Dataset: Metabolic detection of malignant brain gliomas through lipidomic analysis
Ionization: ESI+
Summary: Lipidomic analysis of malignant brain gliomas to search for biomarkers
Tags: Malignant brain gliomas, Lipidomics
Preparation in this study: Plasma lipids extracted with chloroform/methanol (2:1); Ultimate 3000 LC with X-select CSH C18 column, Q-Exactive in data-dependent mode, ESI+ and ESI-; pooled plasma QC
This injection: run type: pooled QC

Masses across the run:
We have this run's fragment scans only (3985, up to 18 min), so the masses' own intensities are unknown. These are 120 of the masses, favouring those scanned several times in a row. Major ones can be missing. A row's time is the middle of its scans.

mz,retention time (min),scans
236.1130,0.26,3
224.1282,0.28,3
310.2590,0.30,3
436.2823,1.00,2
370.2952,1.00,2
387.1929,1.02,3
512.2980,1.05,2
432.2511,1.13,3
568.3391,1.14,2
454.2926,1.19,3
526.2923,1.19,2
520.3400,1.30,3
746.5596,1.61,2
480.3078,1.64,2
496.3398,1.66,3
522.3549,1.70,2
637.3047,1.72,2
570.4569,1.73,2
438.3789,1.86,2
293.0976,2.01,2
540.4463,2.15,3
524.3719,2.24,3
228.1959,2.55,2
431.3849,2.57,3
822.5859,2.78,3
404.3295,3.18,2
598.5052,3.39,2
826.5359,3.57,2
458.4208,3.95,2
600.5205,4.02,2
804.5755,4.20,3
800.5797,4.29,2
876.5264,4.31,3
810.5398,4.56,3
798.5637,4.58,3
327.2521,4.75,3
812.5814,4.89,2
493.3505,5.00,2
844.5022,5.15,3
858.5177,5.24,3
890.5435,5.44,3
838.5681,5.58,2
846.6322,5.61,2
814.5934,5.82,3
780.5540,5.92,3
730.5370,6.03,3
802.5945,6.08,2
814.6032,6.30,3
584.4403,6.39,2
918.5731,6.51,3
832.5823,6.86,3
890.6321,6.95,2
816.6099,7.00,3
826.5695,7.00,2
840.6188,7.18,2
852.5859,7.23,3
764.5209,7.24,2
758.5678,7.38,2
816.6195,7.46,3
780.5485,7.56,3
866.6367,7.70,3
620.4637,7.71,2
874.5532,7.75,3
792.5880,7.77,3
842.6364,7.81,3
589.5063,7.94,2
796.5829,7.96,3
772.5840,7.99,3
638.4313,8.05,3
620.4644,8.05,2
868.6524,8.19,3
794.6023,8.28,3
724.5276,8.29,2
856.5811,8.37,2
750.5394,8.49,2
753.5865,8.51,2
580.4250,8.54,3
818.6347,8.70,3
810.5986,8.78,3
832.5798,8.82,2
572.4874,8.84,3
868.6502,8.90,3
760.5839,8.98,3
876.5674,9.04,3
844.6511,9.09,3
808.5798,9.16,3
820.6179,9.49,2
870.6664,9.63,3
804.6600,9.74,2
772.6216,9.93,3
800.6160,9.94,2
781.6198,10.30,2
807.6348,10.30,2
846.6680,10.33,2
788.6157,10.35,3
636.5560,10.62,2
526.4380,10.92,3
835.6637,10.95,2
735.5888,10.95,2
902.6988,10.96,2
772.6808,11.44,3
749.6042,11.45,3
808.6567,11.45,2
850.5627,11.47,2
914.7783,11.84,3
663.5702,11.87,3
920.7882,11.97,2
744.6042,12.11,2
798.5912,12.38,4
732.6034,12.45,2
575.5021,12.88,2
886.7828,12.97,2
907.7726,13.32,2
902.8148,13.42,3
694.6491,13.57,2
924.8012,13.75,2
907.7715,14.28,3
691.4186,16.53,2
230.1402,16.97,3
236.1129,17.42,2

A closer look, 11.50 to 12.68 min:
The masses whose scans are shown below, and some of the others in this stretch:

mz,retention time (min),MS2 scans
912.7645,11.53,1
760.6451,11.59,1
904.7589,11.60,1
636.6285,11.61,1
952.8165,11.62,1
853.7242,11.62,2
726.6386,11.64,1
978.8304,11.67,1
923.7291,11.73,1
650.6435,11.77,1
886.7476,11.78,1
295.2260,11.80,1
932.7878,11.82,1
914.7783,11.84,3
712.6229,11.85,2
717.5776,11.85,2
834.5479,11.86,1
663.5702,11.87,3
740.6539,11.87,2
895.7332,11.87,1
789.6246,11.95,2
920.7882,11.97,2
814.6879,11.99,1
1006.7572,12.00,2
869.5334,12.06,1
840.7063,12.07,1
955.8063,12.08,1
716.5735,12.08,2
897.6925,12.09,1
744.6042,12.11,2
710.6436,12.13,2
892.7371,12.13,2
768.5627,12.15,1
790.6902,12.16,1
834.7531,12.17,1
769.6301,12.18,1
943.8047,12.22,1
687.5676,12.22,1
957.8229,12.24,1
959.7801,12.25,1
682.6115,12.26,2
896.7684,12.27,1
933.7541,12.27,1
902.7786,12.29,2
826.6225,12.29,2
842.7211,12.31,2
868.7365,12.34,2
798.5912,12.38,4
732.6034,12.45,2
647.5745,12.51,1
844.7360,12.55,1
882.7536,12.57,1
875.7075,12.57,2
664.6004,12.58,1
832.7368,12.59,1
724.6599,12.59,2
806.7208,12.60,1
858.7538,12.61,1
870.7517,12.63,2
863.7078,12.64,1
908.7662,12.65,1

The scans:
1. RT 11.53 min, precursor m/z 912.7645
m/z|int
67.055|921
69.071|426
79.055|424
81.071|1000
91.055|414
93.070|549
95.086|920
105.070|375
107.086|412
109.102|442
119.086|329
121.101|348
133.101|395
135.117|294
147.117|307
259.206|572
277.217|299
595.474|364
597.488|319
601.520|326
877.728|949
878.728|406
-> The ion is C57H102NO7+. (p = 0.93). Class: Glycerolipids.
Peak formulas, by exact mass: 67.055 C5H7+; 69.071 C5H9+; 79.055 C6H7+; 81.071 C6H9+; 91.055 C7H7+; 93.070 C7H9+; 95.086 C7H11+; 105.070 C8H9+; 107.086 C8H11+; 109.102 C8H13+; 119.086 C9H11+; 121.101 C9H13+; 133.101 C10H13+; 135.117 C10H15+; 147.117 C11H15+; 259.206 C18H27O+; 277.217 C18H29O2+; 595.474 C39H63O4+; 597.488 C39H65O4+; 601.520 C39H69O4+; 877.728 C57H97O6+ loss of H2O + NH3; 878.728 C56H96NO6+

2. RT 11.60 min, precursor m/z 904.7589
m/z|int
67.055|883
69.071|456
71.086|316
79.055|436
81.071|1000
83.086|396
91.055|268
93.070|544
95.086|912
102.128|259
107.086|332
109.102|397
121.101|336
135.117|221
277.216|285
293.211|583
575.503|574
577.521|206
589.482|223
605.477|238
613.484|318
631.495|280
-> The ion is C55H102NO8+. (p = 0.96).
Peak formulas, by exact mass: 67.055 C5H7+; 69.071 C5H9+; 71.086 C5H11+; 79.055 C6H7+; 81.071 C6H9+; 83.086 C6H11+; 91.055 C7H7+; 93.070 C7H9+; 95.086 C7H11+; 107.086 C8H11+; 109.102 C8H13+; 121.101 C9H13+; 135.117 C10H15+; 277.216 C18H29O2+; 293.211 C18H29O3+; 575.503 C37H67O4+; 577.521 C37H69O4+; 589.482 C37H65O5+; 605.477 C37H65O6+; 631.495 C39H67O6+

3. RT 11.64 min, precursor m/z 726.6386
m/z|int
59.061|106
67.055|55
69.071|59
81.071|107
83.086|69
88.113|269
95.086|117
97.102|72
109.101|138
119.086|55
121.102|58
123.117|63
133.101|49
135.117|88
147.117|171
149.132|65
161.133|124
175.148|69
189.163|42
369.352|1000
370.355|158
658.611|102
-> The ion is C47H84NO4+. (p = 0.92). Class: Steroids and steroid derivatives.
Peak formulas, by exact mass: 67.055 C5H7+; 69.071 C5H9+; 81.071 C6H9+; 83.086 C6H11+; 95.086 C7H11+; 97.102 C7H13+; 109.101 C8H13+; 119.086 C9H11+; 121.102 C9H13+; 123.117 C9H15+; 133.101 C10H13+; 135.117 C10H15+; 147.117 C11H15+; 149.132 C11H17+; 161.133 C12H17+; 175.148 C13H19+; 189.163 C14H21+; 369.352 C27H45+

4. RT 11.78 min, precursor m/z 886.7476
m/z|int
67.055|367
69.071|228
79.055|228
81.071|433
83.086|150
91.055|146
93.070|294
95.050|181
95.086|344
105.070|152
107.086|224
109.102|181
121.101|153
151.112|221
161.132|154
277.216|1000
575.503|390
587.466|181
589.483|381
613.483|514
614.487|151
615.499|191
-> Ion formula probably C55H100NO7+.
Peak formulas, by exact mass: 67.055 C5H7+; 69.071 C5H9+; 79.055 C6H7+; 81.071 C6H9+; 83.086 C6H11+; 91.055 C7H7+; 93.070 C7H9+; 95.050 C6H7O+; 95.086 C7H11+; 105.070 C8H9+; 107.086 C8H11+; 109.102 C8H13+; 121.101 C9H13+; 151.112 C10H15O+; 161.132 C12H17+; 277.216 C18H29O2+; 575.503 C37H67O4+; 587.466 C37H63O5+; 589.483 C37H65O5+; 613.483 C39H65O5+; 615.499 C39H67O5+

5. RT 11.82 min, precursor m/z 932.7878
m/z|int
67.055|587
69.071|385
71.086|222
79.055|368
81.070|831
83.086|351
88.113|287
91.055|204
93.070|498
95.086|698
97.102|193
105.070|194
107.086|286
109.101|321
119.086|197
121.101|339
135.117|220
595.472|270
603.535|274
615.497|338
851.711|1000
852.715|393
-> The ion is C57H106NO8+. (p = 0.96). Class: Glycerolipids.
Peak formulas, by exact mass: 67.055 C5H7+; 69.071 C5H9+; 71.086 C5H11+; 79.055 C6H7+; 81.070 C6H9+; 83.086 C6H11+; 91.055 C7H7+; 93.070 C7H9+; 95.086 C7H11+; 97.102 C7H13+; 105.070 C8H9+; 107.086 C8H11+; 109.101 C8H13+; 119.086 C9H11+; 121.101 C9H13+; 135.117 C10H15+; 603.535 C39H71O4+; 615.497 C39H67O5+; 851.711 C55H95O6+

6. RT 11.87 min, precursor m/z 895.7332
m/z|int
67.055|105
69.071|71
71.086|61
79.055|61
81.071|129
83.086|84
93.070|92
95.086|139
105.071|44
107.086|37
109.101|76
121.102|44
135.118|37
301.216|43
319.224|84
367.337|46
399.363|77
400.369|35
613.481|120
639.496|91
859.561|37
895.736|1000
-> Ion formula probably C55H100NaO7+.
Peak formulas, by exact mass: 67.055 C5H7+; 69.071 C5H9+; 71.086 C5H11+; 79.055 C6H7+; 81.071 C6H9+; 83.086 C6H11+; 93.070 C7H9+; 95.086 C7H11+; 105.071 C8H9+; 107.086 C8H11+; 109.101 C8H13+; 121.102 C9H13+; 135.118 C10H15+; 319.224 C18H32NaO3+; 639.496 C39H68NaO5+; 895.736 C55H100NaO7+ precursor

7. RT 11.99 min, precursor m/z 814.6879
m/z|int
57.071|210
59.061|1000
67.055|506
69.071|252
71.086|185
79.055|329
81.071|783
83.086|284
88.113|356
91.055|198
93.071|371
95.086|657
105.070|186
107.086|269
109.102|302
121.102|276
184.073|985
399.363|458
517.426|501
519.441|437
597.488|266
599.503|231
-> Precursor ion composition C51H92NO6+; no structure assigned.
Peak formulas, by exact mass: 57.071 C4H9+; 67.055 C5H7+; 69.071 C5H9+; 71.086 C5H11+; 79.055 C6H7+; 81.071 C6H9+; 83.086 C6H11+; 88.113 C5H14N+; 91.055 C7H7+; 93.071 C7H9+; 95.086 C7H11+; 105.070 C8H9+; 107.086 C8H11+; 109.102 C8H13+; 121.102 C9H13+; 399.363 C28H47O+; 517.426 C33H57O4+; 519.441 C33H59O4+; 597.488 C39H65O4+; 599.503 C39H67O4+

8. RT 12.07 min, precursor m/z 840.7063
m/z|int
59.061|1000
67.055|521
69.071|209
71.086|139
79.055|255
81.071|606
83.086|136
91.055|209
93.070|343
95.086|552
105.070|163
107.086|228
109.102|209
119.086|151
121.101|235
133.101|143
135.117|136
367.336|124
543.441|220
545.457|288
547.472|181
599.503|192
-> [M+NH4]+ of TG 50:6, C53H90O6 (rule-based lipid annotation). Only the total of carbons and double bonds is known.
Peak formulas, by exact mass: 67.055 C5H7+; 69.071 C5H9+; 71.086 C5H11+; 79.055 C6H7+; 81.071 C6H9+; 83.086 C6H11+; 91.055 C7H7+; 93.070 C7H9+; 95.086 C7H11+; 105.070 C8H9+; 107.086 C8H11+; 109.102 C8H13+; 119.086 C9H11+; 121.101 C9H13+; 133.101 C10H13+; 135.117 C10H15+; 367.336 C27H43+; 543.441 C35H59O4+; 545.457 C35H61O4+; 547.472 C35H63O4+; 599.503 C39H67O4+

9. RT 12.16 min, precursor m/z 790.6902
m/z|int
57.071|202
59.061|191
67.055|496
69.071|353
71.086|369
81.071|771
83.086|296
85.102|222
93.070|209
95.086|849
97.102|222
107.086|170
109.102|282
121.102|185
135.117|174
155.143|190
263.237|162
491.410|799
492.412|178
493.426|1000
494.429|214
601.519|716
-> The ion is C49H92NO6+. (p = 0.99). Class: Glycerolipids.
Peak formulas, by exact mass: 57.071 C4H9+; 67.055 C5H7+; 69.071 C5H9+; 71.086 C5H11+; 81.071 C6H9+; 83.086 C6H11+; 85.102 C6H13+; 93.070 C7H9+; 95.086 C7H11+; 97.102 C7H13+; 107.086 C8H11+; 109.102 C8H13+; 121.102 C9H13+; 135.117 C10H15+; 155.143 C10H19O+; 263.237 C18H31O+; 491.410 C31H55O4+; 493.426 C31H57O4+; 601.519 C39H69O4+

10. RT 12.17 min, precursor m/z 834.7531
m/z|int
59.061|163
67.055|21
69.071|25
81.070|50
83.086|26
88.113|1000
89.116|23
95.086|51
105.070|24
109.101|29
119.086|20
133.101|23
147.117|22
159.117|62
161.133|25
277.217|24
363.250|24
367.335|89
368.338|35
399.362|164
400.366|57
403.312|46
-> Ion formula probably C52H100NO6+. (p = 0.86).
Peak formulas, by exact mass: 81.070 C6H9+; 95.086 C7H11+; 159.117 C12H15+; 367.335 C27H43+; 399.362 C28H47O+

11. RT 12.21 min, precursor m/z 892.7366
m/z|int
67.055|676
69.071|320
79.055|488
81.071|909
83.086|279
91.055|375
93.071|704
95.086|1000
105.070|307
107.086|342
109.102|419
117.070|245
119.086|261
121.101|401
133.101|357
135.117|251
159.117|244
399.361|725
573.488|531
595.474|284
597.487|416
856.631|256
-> The ion is C57H98NO6+. (p = 0.97). Class: Glycerolipids.
Peak formulas, by exact mass: 67.055 C5H7+; 69.071 C5H9+; 79.055 C6H7+; 81.071 C6H9+; 83.086 C6H11+; 91.055 C7H7+; 93.071 C7H9+; 95.086 C7H11+; 105.070 C8H9+; 107.086 C8H11+; 109.102 C8H13+; 117.070 C9H9+; 119.086 C9H11+; 121.101 C9H13+; 133.101 C10H13+; 135.117 C10H15+; 159.117 C12H15+; 399.361 C28H47O+; 573.488 C37H65O4+; 595.474 C39H63O4+; 597.487 C39H65O4+

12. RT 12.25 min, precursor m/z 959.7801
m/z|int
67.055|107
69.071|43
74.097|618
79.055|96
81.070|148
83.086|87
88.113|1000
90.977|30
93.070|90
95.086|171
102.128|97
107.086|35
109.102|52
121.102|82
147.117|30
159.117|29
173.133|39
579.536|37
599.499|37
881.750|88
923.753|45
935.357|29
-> The ion is C61H103N2O6+. This ion alone may not settle the call. (p = 0.96).
Peak formulas, by exact mass: 67.055 C5H7+; 69.071 C5H9+; 74.097 C4H12N+; 79.055 C6H7+; 81.070 C6H9+; 83.086 C6H11+; 88.113 C5H14N+; 93.070 C7H9+; 95.086 C7H11+; 102.128 C6H16N+; 109.102 C8H13+; 121.102 C9H13+; 881.750 C59H97N2O3+ loss of C2H6O3

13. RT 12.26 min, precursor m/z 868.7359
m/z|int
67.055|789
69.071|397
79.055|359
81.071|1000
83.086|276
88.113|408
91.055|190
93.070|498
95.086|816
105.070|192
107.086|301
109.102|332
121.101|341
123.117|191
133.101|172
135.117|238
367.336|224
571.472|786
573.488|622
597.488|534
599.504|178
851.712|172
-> The ion is C55H98NO6+. (p = 1.00). Class: Glycerolipids.
Peak formulas, by exact mass: 67.055 C5H7+; 69.071 C5H9+; 79.055 C6H7+; 81.071 C6H9+; 83.086 C6H11+; 91.055 C7H7+; 93.070 C7H9+; 95.086 C7H11+; 105.070 C8H9+; 107.086 C8H11+; 109.102 C8H13+; 121.101 C9H13+; 123.117 C9H15+; 133.101 C10H13+; 135.117 C10H15+; 367.336 C27H43+; 571.472 C37H63O4+; 573.488 C37H65O4+; 597.488 C39H65O4+; 599.504 C39H67O4+; 851.712 C55H95O6+ loss of NH3

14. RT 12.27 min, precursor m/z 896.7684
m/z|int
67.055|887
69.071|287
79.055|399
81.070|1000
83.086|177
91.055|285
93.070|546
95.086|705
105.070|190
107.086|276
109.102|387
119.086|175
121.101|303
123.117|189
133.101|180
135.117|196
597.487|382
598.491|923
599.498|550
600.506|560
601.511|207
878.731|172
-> The ion is C57H102NO6+. (p = 0.99). Class: Glycerolipids.
Peak formulas, by exact mass: 67.055 C5H7+; 69.071 C5H9+; 79.055 C6H7+; 81.070 C6H9+; 83.086 C6H11+; 91.055 C7H7+; 93.070 C7H9+; 95.086 C7H11+; 105.070 C8H9+; 107.086 C8H11+; 109.102 C8H13+; 119.086 C9H11+; 121.101 C9H13+; 123.117 C9H15+; 133.101 C10H13+; 135.117 C10H15+; 597.487 C39H65O4+

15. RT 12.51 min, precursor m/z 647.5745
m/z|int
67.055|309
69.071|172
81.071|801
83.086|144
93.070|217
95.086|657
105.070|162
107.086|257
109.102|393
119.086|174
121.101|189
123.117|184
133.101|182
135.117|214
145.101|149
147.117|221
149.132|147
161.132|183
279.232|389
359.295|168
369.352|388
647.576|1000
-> A weak lead: CE 18:3, C45H74O2, [M+H]+. (p = 0.58).
Peak formulas, by exact mass: 67.055 C5H7+; 69.071 C5H9+; 81.071 C6H9+; 83.086 C6H11+; 93.070 C7H9+; 95.086 C7H11+; 105.070 C8H9+; 107.086 C8H11+; 109.102 C8H13+; 119.086 C9H11+; 121.101 C9H13+; 123.117 C9H15+; 133.101 C10H13+; 135.117 C10H15+; 145.101 C11H13+; 147.117 C11H15+; 149.132 C11H17+; 161.132 C12H17+; 279.232 C18H31O2+; 359.295 C24H39O2+; 369.352 C27H45+; 647.576 C45H75O2+ precursor

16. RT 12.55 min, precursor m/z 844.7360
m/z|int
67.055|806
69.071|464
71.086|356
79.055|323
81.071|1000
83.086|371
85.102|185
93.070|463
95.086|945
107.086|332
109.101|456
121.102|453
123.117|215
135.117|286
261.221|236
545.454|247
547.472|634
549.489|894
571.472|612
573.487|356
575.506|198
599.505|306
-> [M+NH4]+ of TG 50:4, C53H94O6 (rule-based lipid annotation). Only the total of carbons and double bonds is known.
Peak formulas, by exact mass: 67.055 C5H7+; 69.071 C5H9+; 71.086 C5H11+; 79.055 C6H7+; 81.071 C6H9+; 83.086 C6H11+; 85.102 C6H13+; 93.070 C7H9+; 95.086 C7H11+; 107.086 C8H11+; 109.101 C8H13+; 121.102 C9H13+; 123.117 C9H15+; 135.117 C10H15+; 261.221 C18H29O+; 547.472 C35H63O4+; 549.489 C35H65O4+; 571.472 C37H63O4+; 573.487 C37H65O4+; 575.506 C37H67O4+; 599.505 C39H67O4+

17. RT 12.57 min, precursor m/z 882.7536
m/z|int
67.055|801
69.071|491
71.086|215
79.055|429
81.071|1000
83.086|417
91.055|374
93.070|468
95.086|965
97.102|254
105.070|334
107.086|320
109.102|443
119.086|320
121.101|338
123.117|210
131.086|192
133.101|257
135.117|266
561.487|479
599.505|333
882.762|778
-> [M+NH4]+ of TG 53:6, C56H96O6 (rule-based lipid annotation). Only the total of carbons and double bonds is known.
Peak formulas, by exact mass: 67.055 C5H7+; 69.071 C5H9+; 71.086 C5H11+; 79.055 C6H7+; 81.071 C6H9+; 83.086 C6H11+; 91.055 C7H7+; 93.070 C7H9+; 95.086 C7H11+; 97.102 C7H13+; 105.070 C8H9+; 107.086 C8H11+; 109.102 C8H13+; 119.086 C9H11+; 121.101 C9H13+; 123.117 C9H15+; 131.086 C10H11+; 133.101 C10H13+; 135.117 C10H15+; 561.487 C36H65O4+; 599.505 C39H67O4+; 882.762 C56H100NO6+ precursor

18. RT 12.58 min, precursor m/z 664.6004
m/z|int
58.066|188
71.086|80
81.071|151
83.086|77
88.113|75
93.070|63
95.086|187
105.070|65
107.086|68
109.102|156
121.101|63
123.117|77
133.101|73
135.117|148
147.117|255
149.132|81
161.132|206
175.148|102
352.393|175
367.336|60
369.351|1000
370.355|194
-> Elutes with scan 15, and together they fit one molecule, C45H74O2, as [M+H]+ there and [M+NH4]+ here. That would make the ion C45H78NO2+.
Peak formulas, by exact mass: 71.086 C5H11+; 81.071 C6H9+; 83.086 C6H11+; 93.070 C7H9+; 95.086 C7H11+; 105.070 C8H9+; 107.086 C8H11+; 109.102 C8H13+; 121.101 C9H13+; 123.117 C9H15+; 133.101 C10H13+; 135.117 C10H15+; 147.117 C11H15+; 149.132 C11H17+; 161.132 C12H17+; 175.148 C13H19+; 352.393 C24H50N+; 367.336 C27H43+; 369.351 C27H45+

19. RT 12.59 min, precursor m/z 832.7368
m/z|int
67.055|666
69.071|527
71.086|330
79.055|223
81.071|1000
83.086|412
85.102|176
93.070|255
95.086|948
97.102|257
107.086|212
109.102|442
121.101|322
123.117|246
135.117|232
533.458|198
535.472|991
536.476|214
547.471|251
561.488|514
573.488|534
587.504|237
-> triacylglycerol; TG 49:3; C52H94O6; [M+NH4]+.
Peak formulas, by exact mass: 67.055 C5H7+; 69.071 C5H9+; 71.086 C5H11+; 79.055 C6H7+; 81.071 C6H9+; 83.086 C6H11+; 85.102 C6H13+; 93.070 C7H9+; 95.086 C7H11+; 97.102 C7H13+; 107.086 C8H11+; 109.102 C8H13+; 121.101 C9H13+; 123.117 C9H15+; 135.117 C10H15+; 533.458 C34H61O4+; 535.472 C34H63O4+; 547.471 C35H63O4+; 561.488 C36H65O4+; 573.488 C37H65O4+; 587.504 C38H67O4+

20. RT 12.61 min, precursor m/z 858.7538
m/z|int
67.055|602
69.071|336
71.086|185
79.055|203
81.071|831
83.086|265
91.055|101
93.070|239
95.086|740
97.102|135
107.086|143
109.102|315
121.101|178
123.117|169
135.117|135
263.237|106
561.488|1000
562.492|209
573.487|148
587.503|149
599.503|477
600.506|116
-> [M+NH4]+ of TG 51:4, C54H96O6 (rule-based lipid annotation).
Peak formulas, by exact mass: 67.055 C5H7+; 69.071 C5H9+; 71.086 C5H11+; 79.055 C6H7+; 81.071 C6H9+; 83.086 C6H11+; 91.055 C7H7+; 93.070 C7H9+; 95.086 C7H11+; 97.102 C7H13+; 107.086 C8H11+; 109.102 C8H13+; 121.101 C9H13+; 123.117 C9H15+; 135.117 C10H15+; 263.237 C18H31O+; 561.488 C36H65O4+; 573.487 C37H65O4+; 587.503 C38H67O4+; 599.503 C39H67O4+

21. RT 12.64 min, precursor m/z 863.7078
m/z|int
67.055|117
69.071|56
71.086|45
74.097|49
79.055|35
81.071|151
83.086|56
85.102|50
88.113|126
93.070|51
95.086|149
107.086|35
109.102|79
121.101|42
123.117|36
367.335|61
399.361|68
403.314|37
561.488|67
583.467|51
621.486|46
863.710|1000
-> Comes out with scan 20, and together they fit one molecule, C54H96O6, as [M+NH4]+ there and [M+Na]+ here. That would make the ion C54H96NaO6+.
Peak formulas, by exact mass: 67.055 C5H7+; 69.071 C5H9+; 71.086 C5H11+; 79.055 C6H7+; 81.071 C6H9+; 83.086 C6H11+; 85.102 C6H13+; 93.070 C7H9+; 95.086 C7H11+; 107.086 C8H11+; 109.102 C8H13+; 121.101 C9H13+; 123.117 C9H15+; 621.486 C39H66NaO4+; 863.710 C54H96NaO6+ precursor

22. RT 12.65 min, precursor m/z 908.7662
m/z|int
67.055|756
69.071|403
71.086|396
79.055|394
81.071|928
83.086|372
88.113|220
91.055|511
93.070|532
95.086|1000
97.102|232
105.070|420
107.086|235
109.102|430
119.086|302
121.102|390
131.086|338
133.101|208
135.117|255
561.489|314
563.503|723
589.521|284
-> The ion is C58H102NO6+. (p = 1.00). Class: Glycerolipids.
Peak formulas, by exact mass: 67.055 C5H7+; 69.071 C5H9+; 71.086 C5H11+; 79.055 C6H7+; 81.071 C6H9+; 83.086 C6H11+; 91.055 C7H7+; 93.070 C7H9+; 95.086 C7H11+; 97.102 C7H13+; 105.070 C8H9+; 107.086 C8H11+; 109.102 C8H13+; 119.086 C9H11+; 121.102 C9H13+; 131.086 C10H11+; 133.101 C10H13+; 135.117 C10H15+; 561.489 C36H65O4+; 563.503 C36H67O4+; 589.521 C38H69O4+

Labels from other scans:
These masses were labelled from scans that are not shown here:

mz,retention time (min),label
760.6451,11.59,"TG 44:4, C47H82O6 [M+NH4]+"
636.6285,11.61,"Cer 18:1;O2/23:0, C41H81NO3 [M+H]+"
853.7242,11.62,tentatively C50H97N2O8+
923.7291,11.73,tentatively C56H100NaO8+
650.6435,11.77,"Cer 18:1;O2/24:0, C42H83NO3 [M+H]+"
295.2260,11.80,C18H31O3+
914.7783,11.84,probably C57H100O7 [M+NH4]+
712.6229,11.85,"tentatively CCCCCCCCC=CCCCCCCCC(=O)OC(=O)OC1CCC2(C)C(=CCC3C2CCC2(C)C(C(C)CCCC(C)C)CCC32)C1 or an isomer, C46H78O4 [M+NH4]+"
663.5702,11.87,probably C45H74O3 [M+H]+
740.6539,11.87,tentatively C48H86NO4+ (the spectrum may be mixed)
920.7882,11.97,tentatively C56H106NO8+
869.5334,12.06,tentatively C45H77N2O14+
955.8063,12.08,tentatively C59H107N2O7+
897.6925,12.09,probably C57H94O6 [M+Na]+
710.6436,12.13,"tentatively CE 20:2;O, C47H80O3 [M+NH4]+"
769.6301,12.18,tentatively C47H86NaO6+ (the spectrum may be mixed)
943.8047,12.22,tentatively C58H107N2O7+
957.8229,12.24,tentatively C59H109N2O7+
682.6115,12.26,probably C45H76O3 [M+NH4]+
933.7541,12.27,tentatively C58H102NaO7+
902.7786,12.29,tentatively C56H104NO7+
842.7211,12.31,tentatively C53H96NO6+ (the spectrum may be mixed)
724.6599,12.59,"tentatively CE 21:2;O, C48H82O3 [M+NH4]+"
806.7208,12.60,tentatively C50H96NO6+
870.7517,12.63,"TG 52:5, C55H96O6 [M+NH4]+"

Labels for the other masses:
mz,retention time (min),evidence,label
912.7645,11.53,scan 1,C57H102NO7+
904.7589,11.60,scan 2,C55H102NO8+
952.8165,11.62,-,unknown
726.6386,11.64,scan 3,C47H84NO4+
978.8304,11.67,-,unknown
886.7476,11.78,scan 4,tentatively C55H100NO7+
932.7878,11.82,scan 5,C57H106NO8+
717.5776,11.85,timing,probably [M+Na]+ of the molecule that gives 712.6229 (C46H78O4)
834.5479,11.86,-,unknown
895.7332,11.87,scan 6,tentatively C55H100NaO7+
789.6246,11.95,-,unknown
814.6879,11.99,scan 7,C51H92NO6+
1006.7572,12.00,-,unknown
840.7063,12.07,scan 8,"TG 50:6, C53H90O6 [M+NH4]+"
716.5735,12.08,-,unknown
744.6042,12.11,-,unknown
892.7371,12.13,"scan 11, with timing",probably [M+NH4]+ of the molecule that gives 897.6925 (C57H94O6)
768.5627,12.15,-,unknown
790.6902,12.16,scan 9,C49H92NO6+
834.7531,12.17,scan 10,tentatively C52H100NO6+
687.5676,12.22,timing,probably [M+Na]+ of the molecule that gives 682.6115 (C45H76O3)
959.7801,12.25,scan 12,probably C61H103N2O6+
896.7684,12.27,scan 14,C57H102NO6+
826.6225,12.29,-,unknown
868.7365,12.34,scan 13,C55H98NO6+
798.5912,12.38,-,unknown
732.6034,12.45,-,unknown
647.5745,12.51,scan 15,"tentatively CE 18:3, C45H74O2 [M+H]+"
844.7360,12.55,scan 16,"TG 50:4, C53H94O6 [M+NH4]+"
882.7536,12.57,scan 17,"TG 53:6, C56H96O6 [M+NH4]+"
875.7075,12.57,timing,probably [M+Na]+ of the molecule that gives 870.7517 (TG 52:5)
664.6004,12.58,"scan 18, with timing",probably [M+NH4]+ of the molecule that gives 647.5745 (tentatively CE 18:3)
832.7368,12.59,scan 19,"TG 49:3, C52H94O6 [M+NH4]+"
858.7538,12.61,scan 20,"TG 51:4, C54H96O6 [M+NH4]+"
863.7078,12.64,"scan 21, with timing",probably [M+Na]+ of the molecule that gives 858.7538 (TG 51:4)
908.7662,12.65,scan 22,C58H102NO6+

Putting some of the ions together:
- At 11.85 min, 2 masses probably come from one molecule, tentatively CCCCCCCCC=CCCCCCCCC(=O)OC(=O)OC1CCC2(C)C(=CCC3C2CCC2(C)C(C(C)CCCC(C)C)CCC32)C1 or an isomer (C46H78O4): 712.6229 [M+NH4]+ and 717.5776 [M+Na]+.
- At 12.09 min, 2 masses probably come from one molecule, C57H94O6: 897.6925 [M+Na]+ and 892.7371 [M+NH4]+.
- At 12.26 min, 2 masses probably come from one molecule, C45H76O3: 682.6115 [M+NH4]+ and 687.5676 [M+Na]+.
- At 12.51 min, 2 masses probably come from one molecule, tentatively CE 18:3 (C45H74O2): 647.5745 [M+H]+ and 664.6004 [M+NH4]+.
- At 12.61 min, 2 masses probably come from one molecule, TG 51:4 (C54H96O6): 858.7538 [M+NH4]+ and 863.7078 [M+Na]+.
- At 12.63 min, 2 masses probably come from one molecule, TG 52:5 (C55H96O6): 870.7517 [M+NH4]+ and 875.7075 [M+Na]+.